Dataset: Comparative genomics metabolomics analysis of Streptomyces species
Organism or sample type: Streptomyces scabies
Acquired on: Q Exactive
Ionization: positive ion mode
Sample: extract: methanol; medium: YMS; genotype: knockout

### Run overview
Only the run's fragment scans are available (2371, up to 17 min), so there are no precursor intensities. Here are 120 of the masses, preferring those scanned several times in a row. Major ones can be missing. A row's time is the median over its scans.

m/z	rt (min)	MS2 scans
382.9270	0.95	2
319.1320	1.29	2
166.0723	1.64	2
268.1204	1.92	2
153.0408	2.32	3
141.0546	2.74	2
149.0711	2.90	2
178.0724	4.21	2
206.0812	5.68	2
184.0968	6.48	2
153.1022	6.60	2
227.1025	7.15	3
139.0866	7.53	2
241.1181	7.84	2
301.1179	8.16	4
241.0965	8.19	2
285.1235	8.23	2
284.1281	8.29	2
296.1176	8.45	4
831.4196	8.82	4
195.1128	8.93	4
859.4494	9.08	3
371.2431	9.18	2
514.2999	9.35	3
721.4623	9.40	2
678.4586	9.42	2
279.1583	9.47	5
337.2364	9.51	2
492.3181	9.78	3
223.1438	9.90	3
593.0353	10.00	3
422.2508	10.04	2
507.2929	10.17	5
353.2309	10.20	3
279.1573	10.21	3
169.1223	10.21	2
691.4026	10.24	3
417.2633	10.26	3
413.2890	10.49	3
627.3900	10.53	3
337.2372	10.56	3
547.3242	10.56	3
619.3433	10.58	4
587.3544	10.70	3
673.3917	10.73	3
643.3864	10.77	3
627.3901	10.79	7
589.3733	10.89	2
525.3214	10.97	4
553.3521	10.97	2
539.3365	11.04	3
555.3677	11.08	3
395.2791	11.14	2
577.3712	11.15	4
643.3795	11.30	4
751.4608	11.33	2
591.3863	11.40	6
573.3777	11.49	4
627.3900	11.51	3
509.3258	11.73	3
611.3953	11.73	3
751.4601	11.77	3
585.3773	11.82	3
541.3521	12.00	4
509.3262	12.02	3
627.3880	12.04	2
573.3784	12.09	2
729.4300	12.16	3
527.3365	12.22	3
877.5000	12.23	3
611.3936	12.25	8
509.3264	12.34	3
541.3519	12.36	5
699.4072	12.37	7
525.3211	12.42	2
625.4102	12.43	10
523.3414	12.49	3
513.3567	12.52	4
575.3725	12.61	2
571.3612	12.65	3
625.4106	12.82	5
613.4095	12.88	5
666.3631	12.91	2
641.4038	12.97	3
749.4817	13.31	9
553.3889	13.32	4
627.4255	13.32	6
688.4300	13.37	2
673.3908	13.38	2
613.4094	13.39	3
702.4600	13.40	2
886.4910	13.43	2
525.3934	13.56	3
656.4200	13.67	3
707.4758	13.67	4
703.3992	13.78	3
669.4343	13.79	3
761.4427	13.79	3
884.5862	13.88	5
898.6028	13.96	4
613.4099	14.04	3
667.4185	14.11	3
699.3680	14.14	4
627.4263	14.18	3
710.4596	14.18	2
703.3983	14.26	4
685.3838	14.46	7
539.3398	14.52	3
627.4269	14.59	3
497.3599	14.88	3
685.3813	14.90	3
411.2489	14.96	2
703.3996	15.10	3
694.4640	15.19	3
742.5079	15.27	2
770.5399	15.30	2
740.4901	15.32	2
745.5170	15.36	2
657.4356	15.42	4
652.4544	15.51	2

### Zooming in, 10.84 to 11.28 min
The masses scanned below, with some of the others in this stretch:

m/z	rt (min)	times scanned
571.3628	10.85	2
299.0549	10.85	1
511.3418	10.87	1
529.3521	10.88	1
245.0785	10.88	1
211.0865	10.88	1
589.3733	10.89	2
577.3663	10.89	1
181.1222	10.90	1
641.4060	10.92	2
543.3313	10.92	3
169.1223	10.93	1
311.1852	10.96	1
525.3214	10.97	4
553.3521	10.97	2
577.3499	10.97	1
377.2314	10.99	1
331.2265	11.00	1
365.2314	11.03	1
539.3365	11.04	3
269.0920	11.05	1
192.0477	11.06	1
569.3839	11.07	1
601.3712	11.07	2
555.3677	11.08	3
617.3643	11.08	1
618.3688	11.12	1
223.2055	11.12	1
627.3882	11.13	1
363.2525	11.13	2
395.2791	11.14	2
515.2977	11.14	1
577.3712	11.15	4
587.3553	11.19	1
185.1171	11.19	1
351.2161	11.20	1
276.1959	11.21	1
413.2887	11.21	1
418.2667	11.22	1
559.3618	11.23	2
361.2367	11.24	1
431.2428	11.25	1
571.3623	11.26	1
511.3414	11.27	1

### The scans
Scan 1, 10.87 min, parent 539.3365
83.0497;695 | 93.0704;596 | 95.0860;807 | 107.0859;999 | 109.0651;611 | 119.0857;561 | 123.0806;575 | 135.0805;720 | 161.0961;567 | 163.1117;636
Best ion formula, uncertain: C33H47O6+. (p = 0.79).
Assigned peaks: m/z 83.0497 C5H7O+ | m/z 93.0704 C7H9+ | m/z 95.0860 C7H11+ | m/z 107.0859 C8H11+ | m/z 109.0651 C7H9O+ | m/z 119.0857 C9H11+ | m/z 123.0806 C8H11O+ | m/z 135.0805 C9H11O+ | m/z 161.0961 C11H13O+ | m/z 163.1117 C11H15O+

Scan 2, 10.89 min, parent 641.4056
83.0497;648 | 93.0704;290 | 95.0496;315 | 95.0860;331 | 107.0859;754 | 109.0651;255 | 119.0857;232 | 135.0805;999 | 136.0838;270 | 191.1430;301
Formula C38H56O8 ([M+H]+), rings plus double bonds: 11. No structure assigned.
Assigned peaks: m/z 83.0497 C5H7O+ | m/z 93.0704 C7H9+ | m/z 95.0496 C6H7O+ | m/z 95.0860 C7H11+ | m/z 107.0859 C8H11+ | m/z 109.0651 C7H9O+ | m/z 119.0857 C9H11+ | m/z 135.0805 C9H11O+ | m/z 191.1430 C13H19O+

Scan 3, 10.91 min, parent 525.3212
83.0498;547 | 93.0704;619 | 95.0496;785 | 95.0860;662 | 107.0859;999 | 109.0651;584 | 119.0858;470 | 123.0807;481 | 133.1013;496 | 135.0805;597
Best ion formula, uncertain: C32H45O6+. (p = 0.61).
Assigned peaks: m/z 83.0498 C5H7O+ | m/z 93.0704 C7H9+ | m/z 95.0496 C6H7O+ | m/z 95.0860 C7H11+ | m/z 107.0859 C8H11+ | m/z 109.0651 C7H9O+ | m/z 119.0858 C9H11+ | m/z 123.0807 C8H11O+ | m/z 133.1013 C10H13+ | m/z 135.0805 C9H11O+

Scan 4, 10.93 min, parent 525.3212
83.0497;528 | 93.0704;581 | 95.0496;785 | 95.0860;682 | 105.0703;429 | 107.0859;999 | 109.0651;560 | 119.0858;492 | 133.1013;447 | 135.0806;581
Best ion formula, uncertain: C32H45O6+. (p = 0.61).
Assigned peaks: m/z 83.0497 C5H7O+ | m/z 93.0704 C7H9+ | m/z 95.0496 C6H7O+ | m/z 95.0860 C7H11+ | m/z 105.0703 C8H9+ | m/z 107.0859 C8H11+ | m/z 109.0651 C7H9O+ | m/z 119.0858 C9H11+ | m/z 133.1013 C10H13+ | m/z 135.0806 C9H11O+

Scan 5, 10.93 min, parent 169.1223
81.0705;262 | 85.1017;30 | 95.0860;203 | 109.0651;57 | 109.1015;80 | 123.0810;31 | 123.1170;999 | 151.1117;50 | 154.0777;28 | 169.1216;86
C10H17O2+; most likely C10H16O2 as [M+H]+. No structure assigned. (p = 0.77).
Chance of each structure for C10H16O2 [M+H]+: Chrysanthemic acid, CC(C)=CC1C(C(=O)O)C1(C)C: 0.07 | CC1COC(=O)C2C(C)CCC12: 0.07 | something else: 0.86
Assigned peaks: m/z 81.0705 C6H9+ loss of C4H8O2 | m/z 95.0860 C7H11+ loss of C3H6O2 | m/z 109.0651 C7H9O+ loss of C3H8O | m/z 109.1015 C8H13+ loss of C2H4O2 | m/z 123.1170 C9H15+ loss of CH2O2 | m/z 151.1117 C10H15O+ loss of H2O | m/z 169.1216 precursor

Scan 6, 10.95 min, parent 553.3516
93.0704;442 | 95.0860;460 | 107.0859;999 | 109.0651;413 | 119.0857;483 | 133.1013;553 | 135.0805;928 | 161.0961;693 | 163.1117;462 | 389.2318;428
The ion is C34H49O6+. (p = 0.93).
Assigned peaks: m/z 93.0704 C7H9+ | m/z 95.0860 C7H11+ | m/z 107.0859 C8H11+ | m/z 109.0651 C7H9O+ | m/z 119.0857 C9H11+ | m/z 133.1013 C10H13+ | m/z 135.0805 C9H11O+ | m/z 161.0961 C11H13O+ | m/z 163.1117 C11H15O+

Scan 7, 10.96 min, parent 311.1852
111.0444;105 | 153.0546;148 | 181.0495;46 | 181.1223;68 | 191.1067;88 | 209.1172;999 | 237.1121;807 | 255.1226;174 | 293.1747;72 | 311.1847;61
C17H27O5+; most likely C17H26O5 as [M+H]+. No structure assigned. (p = 0.89).
Assigned peaks: m/z 111.0444 C6H7O2+ | m/z 153.0546 C8H9O3+ loss of C9H18O2 | m/z 181.0495 C9H9O4+ loss of C8H18O | m/z 181.1223 C11H17O2+ loss of C6H10O3 | m/z 191.1067 C12H15O2+ loss of C5H12O3 | m/z 209.1172 C12H17O3+ loss of C5H10O2 | m/z 237.1121 C13H17O4+ loss of C4H10O | m/z 255.1226 C13H19O5+ loss of C4H8 | m/z 293.1747 C17H25O4+ loss of H2O | m/z 311.1847 precursor

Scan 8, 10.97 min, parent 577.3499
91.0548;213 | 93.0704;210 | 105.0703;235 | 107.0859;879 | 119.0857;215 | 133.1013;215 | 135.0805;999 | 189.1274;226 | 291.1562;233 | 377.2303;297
The ion is C34H50NaO6+. Another ion of the same compound would help confirm this. (p = 0.95).
Assigned peaks: m/z 91.0548 C7H7+ | m/z 93.0704 C7H9+ | m/z 105.0703 C8H9+ | m/z 107.0859 C8H11+ | m/z 119.0857 C9H11+ | m/z 133.1013 C10H13+ | m/z 135.0805 C9H11O+ | m/z 189.1274 C13H17O+ | m/z 291.1562 C15H24NaO4+ | m/z 377.2303 C20H34NaO5+

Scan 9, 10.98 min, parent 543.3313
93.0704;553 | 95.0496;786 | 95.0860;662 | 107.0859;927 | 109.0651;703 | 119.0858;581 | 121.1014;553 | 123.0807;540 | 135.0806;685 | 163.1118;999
Level 3: related to the [M+H-2H2O]+ ion of Cucurbitacin IIb, CC(C)(O)CCC(=O)C(C)(O)C1C(O)CC2(C)C3CC=C4C(CC(O)C(O)C4(C)C)C3(C)C(=O)CC12C, with +C2H2O2 (+58.0055 Da). 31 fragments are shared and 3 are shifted. That gives C32H47O7+. The formula is firmer than the structure.
Assigned peaks: m/z 93.0704 C7H9+ | m/z 95.0496 C6H7O+ | m/z 95.0860 C7H11+ | m/z 107.0859 C8H11+ | m/z 109.0651 C7H9O+ | m/z 119.0858 C9H11+ | m/z 121.1014 C9H13+ | m/z 123.0807 C8H11O+ | m/z 135.0806 C9H11O+ | m/z 163.1118 C11H15O+

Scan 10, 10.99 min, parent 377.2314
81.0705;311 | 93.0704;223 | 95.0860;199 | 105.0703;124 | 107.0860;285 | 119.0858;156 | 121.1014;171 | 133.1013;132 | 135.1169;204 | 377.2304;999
Low-mass fragments fit 135.1169 C10H15+, 133.1013 C10H13+, 121.1014 C9H13+, 119.0858 C9H11+, 107.0860 C8H11+, 105.0703 C8H9+, 95.0860 C7H11+, 93.0704 C7H9+, 81.0705 C6H9+. Formula: undetermined. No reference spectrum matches.

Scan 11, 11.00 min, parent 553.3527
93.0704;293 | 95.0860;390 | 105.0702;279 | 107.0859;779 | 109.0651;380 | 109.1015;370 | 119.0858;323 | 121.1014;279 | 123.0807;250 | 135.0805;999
The ion is C34H49O6+. (p = 0.93).
Assigned peaks: m/z 93.0704 C7H9+ | m/z 95.0860 C7H11+ | m/z 105.0702 C8H9+ | m/z 107.0859 C8H11+ | m/z 109.0651 C7H9O+ | m/z 109.1015 C8H13+ | m/z 119.0858 C9H11+ | m/z 121.1014 C9H13+ | m/z 123.0807 C8H11O+ | m/z 135.0805 C9H11O+

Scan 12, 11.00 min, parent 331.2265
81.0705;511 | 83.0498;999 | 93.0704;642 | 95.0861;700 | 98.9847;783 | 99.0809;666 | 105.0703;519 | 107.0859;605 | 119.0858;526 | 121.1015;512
Low-mass fragments fit 121.1015 C9H13+, 119.0858 C9H11+, 107.0859 C8H11+, 105.0703 C8H9+, 99.0809 C6H11O+, 95.0861 C7H11+, 93.0704 C7H9+, 83.0498 C5H7O+, 81.0705 C6H9+. Formula: undetermined. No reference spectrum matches.

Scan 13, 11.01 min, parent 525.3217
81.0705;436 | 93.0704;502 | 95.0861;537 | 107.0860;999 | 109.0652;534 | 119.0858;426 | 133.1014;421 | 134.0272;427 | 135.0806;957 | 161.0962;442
Best ion formula, uncertain: C32H45O6+. (p = 0.61).
Assigned peaks: m/z 81.0705 C6H9+ | m/z 93.0704 C7H9+ | m/z 95.0861 C7H11+ | m/z 107.0860 C8H11+ | m/z 109.0652 C7H9O+ | m/z 119.0858 C9H11+ | m/z 133.1014 C10H13+ | m/z 135.0806 C9H11O+ | m/z 161.0962 C11H13O+

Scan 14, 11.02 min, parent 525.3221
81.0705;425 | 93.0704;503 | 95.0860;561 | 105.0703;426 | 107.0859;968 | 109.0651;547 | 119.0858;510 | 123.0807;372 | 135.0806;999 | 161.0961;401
Best ion formula, uncertain: C32H45O6+. (p = 0.61).
Assigned peaks: m/z 81.0705 C6H9+ | m/z 93.0704 C7H9+ | m/z 95.0860 C7H11+ | m/z 105.0703 C8H9+ | m/z 107.0859 C8H11+ | m/z 109.0651 C7H9O+ | m/z 119.0858 C9H11+ | m/z 123.0807 C8H11O+ | m/z 135.0806 C9H11O+ | m/z 161.0961 C11H13O+

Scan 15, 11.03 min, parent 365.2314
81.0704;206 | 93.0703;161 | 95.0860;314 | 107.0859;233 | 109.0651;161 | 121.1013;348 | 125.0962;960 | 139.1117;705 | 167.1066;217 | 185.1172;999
Low-mass fragments fit 139.1117 C9H15O+, 125.0962 C8H13O+, 121.1013 C9H13+, 109.0651 C7H9O+, 107.0859 C8H11+, 95.0860 C7H11+, 93.0703 C7H9+, 81.0704 C6H9+. Tentative formulas, best first: C21H33O5+ 0.49. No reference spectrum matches. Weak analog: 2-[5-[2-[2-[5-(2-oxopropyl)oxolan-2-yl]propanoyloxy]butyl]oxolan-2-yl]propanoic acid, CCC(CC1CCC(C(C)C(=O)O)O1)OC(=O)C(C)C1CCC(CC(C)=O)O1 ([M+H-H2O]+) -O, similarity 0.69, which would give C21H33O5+.

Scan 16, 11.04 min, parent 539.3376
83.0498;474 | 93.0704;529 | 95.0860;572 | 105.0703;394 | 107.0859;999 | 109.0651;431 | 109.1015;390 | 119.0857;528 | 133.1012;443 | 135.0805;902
Best ion formula, uncertain: C33H47O6+. (p = 0.79).
Assigned peaks: m/z 83.0498 C5H7O+ | m/z 93.0704 C7H9+ | m/z 95.0860 C7H11+ | m/z 105.0703 C8H9+ | m/z 107.0859 C8H11+ | m/z 109.0651 C7H9O+ | m/z 109.1015 C8H13+ | m/z 119.0857 C9H11+ | m/z 133.1012 C10H13+ | m/z 135.0805 C9H11O+

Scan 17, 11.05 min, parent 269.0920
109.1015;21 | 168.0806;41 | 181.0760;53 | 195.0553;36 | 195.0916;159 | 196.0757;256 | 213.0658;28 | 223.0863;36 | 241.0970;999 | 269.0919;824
The ion is C15H13N2O3+. (p = 1.00). Likely class: Harmala alkaloids.
Assigned peaks: m/z 168.0806 C12H10N+ loss of C3H3NO3 | m/z 181.0760 C12H9N2+ loss of C3H4O3 | m/z 195.0916 C13H11N2+ loss of C2H2O3 | m/z 196.0757 C13H10NO+ loss of C2H3NO2 | m/z 241.0970 C14H13N2O2+ loss of CO | m/z 269.0919 precursor

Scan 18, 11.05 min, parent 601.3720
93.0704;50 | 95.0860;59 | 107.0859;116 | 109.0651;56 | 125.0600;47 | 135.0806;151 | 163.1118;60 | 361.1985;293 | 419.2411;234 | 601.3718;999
C33H54NaO8+; most likely C33H54O8 as [M+Na]+. No structure assigned. (p = 0.77).
Assigned peaks: m/z 93.0704 C7H9+ | m/z 95.0860 C7H11+ | m/z 107.0859 C8H11+ | m/z 109.0651 C7H9O+ | m/z 125.0600 C7H9O2+ | m/z 135.0806 C9H11O+ | m/z 163.1118 C11H15O+ | m/z 361.1985 C19H30NaO5+ | m/z 419.2411 C22H36NaO6+ loss of C11H18O2 | m/z 601.3718 precursor

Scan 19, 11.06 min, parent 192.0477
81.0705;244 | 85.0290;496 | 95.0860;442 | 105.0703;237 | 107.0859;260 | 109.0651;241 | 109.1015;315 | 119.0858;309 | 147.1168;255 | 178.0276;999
Low-mass fragments fit 105.0703 C8H9+. Formula: undetermined. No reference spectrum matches.

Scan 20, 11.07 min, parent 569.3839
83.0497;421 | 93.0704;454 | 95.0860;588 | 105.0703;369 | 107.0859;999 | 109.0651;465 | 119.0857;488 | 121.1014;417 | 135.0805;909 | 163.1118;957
Best ion formula, uncertain: C35H53O6+. (p = 0.84).
Assigned peaks: m/z 83.0497 C5H7O+ | m/z 93.0704 C7H9+ | m/z 95.0860 C7H11+ | m/z 105.0703 C8H9+ | m/z 107.0859 C8H11+ | m/z 109.0651 C7H9O+ | m/z 119.0857 C9H11+ | m/z 121.1014 C9H13+ | m/z 135.0805 C9H11O+ | m/z 163.1118 C11H15O+

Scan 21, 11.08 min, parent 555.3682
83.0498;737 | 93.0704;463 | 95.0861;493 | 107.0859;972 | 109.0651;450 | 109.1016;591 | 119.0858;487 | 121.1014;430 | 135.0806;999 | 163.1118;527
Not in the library, but it fragments like Alisol C monoacetate (CC(=O)OC(CC(C)C1=C2CC(O)C3C4(C)CCC(=O)C(C)(C)C4CCC3(C)C2(C)CC1=O)C1OC1(C)C) offset by +26.0157 = +C2H2. 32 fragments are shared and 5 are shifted. Formula C34H50O6, [M+H]+. Treat the relationship as a lead only.
Assigned peaks: m/z 93.0704 C7H9+ | m/z 95.0861 C7H11+ | m/z 107.0859 C8H11+ | m/z 109.0651 C7H9O+ | m/z 109.1016 C8H13+ | m/z 119.0858 C9H11+ | m/z 121.1014 C9H13+ | m/z 135.0806 C9H11O+ | m/z 163.1118 C11H15O+

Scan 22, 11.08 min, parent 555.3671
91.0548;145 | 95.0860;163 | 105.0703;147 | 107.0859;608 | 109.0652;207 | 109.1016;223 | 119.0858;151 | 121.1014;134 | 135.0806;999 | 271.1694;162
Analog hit: Alisol F 24-acetate | CC(=O)OC(C1CC(C)C2=C3CC(O)C4C5(C)CCC(=O)C(C)(C)C5CCC4(C)C3(C)CC2O1)C(C)(C)O | [M+H-H2O]+ | delta +42.0106 | +C2H2O. 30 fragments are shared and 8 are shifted. That gives C34H51O6+. The scaffold is a hypothesis.
Assigned peaks: m/z 91.0548 C7H7+ | m/z 95.0860 C7H11+ | m/z 105.0703 C8H9+ | m/z 107.0859 C8H11+ | m/z 109.0652 C7H9O+ | m/z 109.1016 C8H13+ | m/z 119.0858 C9H11+ | m/z 121.1014 C9H13+ | m/z 135.0806 C9H11O+

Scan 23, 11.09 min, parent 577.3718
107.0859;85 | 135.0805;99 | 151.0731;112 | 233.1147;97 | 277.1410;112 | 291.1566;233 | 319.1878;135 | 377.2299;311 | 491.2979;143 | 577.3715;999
Low-mass fragments fit 135.0805 C9H11O+, 107.0859 C8H11+. Formula: undetermined. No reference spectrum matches.

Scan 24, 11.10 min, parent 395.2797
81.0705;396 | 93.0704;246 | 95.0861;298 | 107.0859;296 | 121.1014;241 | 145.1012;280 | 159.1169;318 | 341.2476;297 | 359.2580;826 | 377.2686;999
Best ion formula, uncertain: C23H39O5+. (p = 0.64).
Assigned peaks: m/z 81.0705 C6H9+ | m/z 93.0704 C7H9+ | m/z 95.0861 C7H11+ | m/z 107.0859 C8H11+ | m/z 121.1014 C9H13+ | m/z 145.1012 C11H13+ | m/z 159.1169 C12H15+ | m/z 341.2476 C23H33O2+ loss of 3 H2O | m/z 359.2580 C23H35O3+ loss of 2 H2O | m/z 377.2686 C23H37O4+ loss of H2O

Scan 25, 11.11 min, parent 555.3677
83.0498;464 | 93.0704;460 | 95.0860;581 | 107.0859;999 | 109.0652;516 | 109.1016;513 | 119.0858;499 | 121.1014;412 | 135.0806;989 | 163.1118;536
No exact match. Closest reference: Alisol C monoacetate, CC(=O)OC(CC(C)C1=C2CC(O)C3C4(C)CCC(=O)C(C)(C)C4CCC3(C)C2(C)CC1=O)C1OC1(C)C ([M+H]+ 529.3524), shifted by +26.0157 (+C2H2). 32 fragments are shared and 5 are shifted. So [M+H]+ of C34H50O6. Likely change: C2H2 more (two carbons and a double bond). The link is tentative.
Assigned peaks: m/z 93.0704 C7H9+ | m/z 95.0860 C7H11+ | m/z 107.0859 C8H11+ | m/z 109.0652 C7H9O+ | m/z 109.1016 C8H13+ | m/z 119.0858 C9H11+ | m/z 121.1014 C9H13+ | m/z 135.0806 C9H11O+ | m/z 163.1118 C11H15O+

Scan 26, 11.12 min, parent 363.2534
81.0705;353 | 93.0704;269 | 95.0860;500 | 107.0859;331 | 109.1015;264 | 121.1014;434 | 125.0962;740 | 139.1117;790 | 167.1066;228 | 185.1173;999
Level 4: C22H35O4+.
Assigned peaks: m/z 81.0705 C6H9+ | m/z 93.0704 C7H9+ | m/z 95.0860 C7H11+ | m/z 107.0859 C8H11+ | m/z 109.1015 C8H13+ | m/z 121.1014 C9H13+ | m/z 125.0962 C8H13O+ | m/z 139.1117 C9H15O+ | m/z 167.1066 C10H15O2+ loss of C12H20O2 | m/z 185.1173 C10H17O3+ loss of C12H18O

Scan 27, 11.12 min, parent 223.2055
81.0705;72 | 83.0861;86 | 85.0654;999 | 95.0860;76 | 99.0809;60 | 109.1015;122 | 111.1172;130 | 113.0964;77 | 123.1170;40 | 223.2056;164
The ion is C15H27O+. (p = 1.00).
Assigned peaks: m/z 81.0705 C6H9+ loss of C9H18O | m/z 83.0861 C6H11+ loss of C9H16O | m/z 85.0654 C5H9O+ loss of C10H18 | m/z 95.0860 C7H11+ loss of C8H16O | m/z 99.0809 C6H11O+ loss of C9H16 | m/z 109.1015 C8H13+ loss of C7H14O | m/z 111.1172 C8H15+ loss of C7H12O | m/z 113.0964 C7H13O+ loss of C8H14 | m/z 123.1170 C9H15+ loss of C6H12O | m/z 223.2056 precursor

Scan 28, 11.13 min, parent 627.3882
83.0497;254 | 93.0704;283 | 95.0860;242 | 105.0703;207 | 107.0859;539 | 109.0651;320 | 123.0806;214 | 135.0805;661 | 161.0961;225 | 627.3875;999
Best ion formula, uncertain: C37H55O8+. Another ion of the same compound would help confirm this. (p = 0.57).
Assigned peaks: m/z 83.0497 C5H7O+ | m/z 93.0704 C7H9+ | m/z 95.0860 C7H11+ | m/z 105.0703 C8H9+ | m/z 107.0859 C8H11+ | m/z 109.0651 C7H9O+ | m/z 123.0806 C8H11O+ | m/z 135.0805 C9H11O+ | m/z 161.0961 C11H13O+ | m/z 627.3875 precursor

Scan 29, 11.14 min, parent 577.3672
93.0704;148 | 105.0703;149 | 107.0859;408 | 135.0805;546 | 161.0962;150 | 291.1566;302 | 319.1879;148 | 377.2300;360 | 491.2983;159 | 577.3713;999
Low-mass fragments fit 135.0805 C9H11O+, 107.0859 C8H11+, 105.0703 C8H9+, 93.0704 C7H9+. Formula: undetermined. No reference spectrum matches.

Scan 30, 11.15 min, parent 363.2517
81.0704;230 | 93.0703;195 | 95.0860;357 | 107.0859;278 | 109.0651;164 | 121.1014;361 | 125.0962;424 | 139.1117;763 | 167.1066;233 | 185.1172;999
Best ion formula, uncertain: C22H35O4+. (p = 0.65).
Assigned peaks: m/z 81.0704 C6H9+ | m/z 93.0703 C7H9+ | m/z 95.0860 C7H11+ | m/z 107.0859 C8H11+ | m/z 109.0651 C7H9O+ | m/z 121.1014 C9H13+ | m/z 125.0962 C8H13O+ | m/z 139.1117 C9H15O+ | m/z 167.1066 C10H15O2+ loss of C12H20O2 | m/z 185.1172 C10H17O3+ loss of C12H18O

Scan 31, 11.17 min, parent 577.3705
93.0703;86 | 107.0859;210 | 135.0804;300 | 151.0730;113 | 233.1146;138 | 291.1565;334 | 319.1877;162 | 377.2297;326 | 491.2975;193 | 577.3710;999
Low-mass fragments fit 135.0804 C9H11O+, 107.0859 C8H11+, 93.0703 C7H9+. Formula: undetermined. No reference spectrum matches.

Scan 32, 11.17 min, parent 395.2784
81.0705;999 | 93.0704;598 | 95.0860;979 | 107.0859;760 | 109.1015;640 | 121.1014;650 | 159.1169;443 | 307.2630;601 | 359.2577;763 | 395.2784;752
Best ion formula, uncertain: C23H39O5+. (p = 0.64).
Assigned peaks: m/z 81.0705 C6H9+ | m/z 93.0704 C7H9+ | m/z 95.0860 C7H11+ | m/z 107.0859 C8H11+ | m/z 109.1015 C8H13+ | m/z 121.1014 C9H13+ | m/z 159.1169 C12H15+ | m/z 307.2630 C20H35O2+ loss of C3H4O3 | m/z 359.2577 C23H35O3+ loss of 2 H2O | m/z 395.2784 precursor

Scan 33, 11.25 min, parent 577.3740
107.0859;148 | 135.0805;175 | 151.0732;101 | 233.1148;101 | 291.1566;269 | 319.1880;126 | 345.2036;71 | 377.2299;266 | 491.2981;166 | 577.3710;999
Low-mass fragments fit 135.0805 C9H11O+, 107.0859 C8H11+. Formula: undetermined. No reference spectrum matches.

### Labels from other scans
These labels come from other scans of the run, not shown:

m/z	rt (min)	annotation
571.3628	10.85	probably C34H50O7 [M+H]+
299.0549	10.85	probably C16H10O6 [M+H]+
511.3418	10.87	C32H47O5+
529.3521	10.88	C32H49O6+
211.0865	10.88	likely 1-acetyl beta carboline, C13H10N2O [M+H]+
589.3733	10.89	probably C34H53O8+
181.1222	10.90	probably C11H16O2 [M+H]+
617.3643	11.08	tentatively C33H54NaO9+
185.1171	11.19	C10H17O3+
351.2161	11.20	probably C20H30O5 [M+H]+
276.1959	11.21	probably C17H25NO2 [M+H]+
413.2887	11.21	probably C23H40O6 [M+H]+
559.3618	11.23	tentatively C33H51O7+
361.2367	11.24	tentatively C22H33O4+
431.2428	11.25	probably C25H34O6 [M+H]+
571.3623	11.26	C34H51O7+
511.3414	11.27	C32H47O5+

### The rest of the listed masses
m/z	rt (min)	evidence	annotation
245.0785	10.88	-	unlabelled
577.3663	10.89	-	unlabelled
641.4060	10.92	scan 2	probably C38H56O8 [M+H]+
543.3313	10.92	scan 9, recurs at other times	C32H47O7+ (perhaps background, or a peak's tail)
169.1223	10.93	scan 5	probably C10H16O2 [M+H]+
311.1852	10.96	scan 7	probably C17H26O5 [M+H]+
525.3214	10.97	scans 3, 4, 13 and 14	tentatively C32H45O6+
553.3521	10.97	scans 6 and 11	C34H49O6+
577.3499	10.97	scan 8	probably C34H50NaO6+
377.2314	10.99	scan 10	unlabelled
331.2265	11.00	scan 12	unlabelled
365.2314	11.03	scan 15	unlabelled
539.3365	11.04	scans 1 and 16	tentatively C33H47O6+
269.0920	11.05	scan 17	C15H13N2O3+
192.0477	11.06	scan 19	unlabelled
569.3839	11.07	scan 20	tentatively C35H53O6+
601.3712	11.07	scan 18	probably C33H54O8 [M+Na]+
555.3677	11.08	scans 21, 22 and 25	probably C34H50O6 [M+H]+
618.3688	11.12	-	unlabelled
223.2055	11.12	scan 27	C15H27O+
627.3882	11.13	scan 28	tentatively C37H55O8+
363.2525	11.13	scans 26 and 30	C22H35O4+
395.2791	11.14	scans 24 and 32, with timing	probably [M+H-H2O]+ of the molecule that gives 413.2887 (C23H40O6)
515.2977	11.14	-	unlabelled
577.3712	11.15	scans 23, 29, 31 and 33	unlabelled
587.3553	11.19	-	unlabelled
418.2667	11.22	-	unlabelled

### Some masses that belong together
- At 11.21 min, 2 masses probably come from one molecule, C23H40O6: 413.2887 [M+H]+ and 395.2791 [M+H-H2O]+.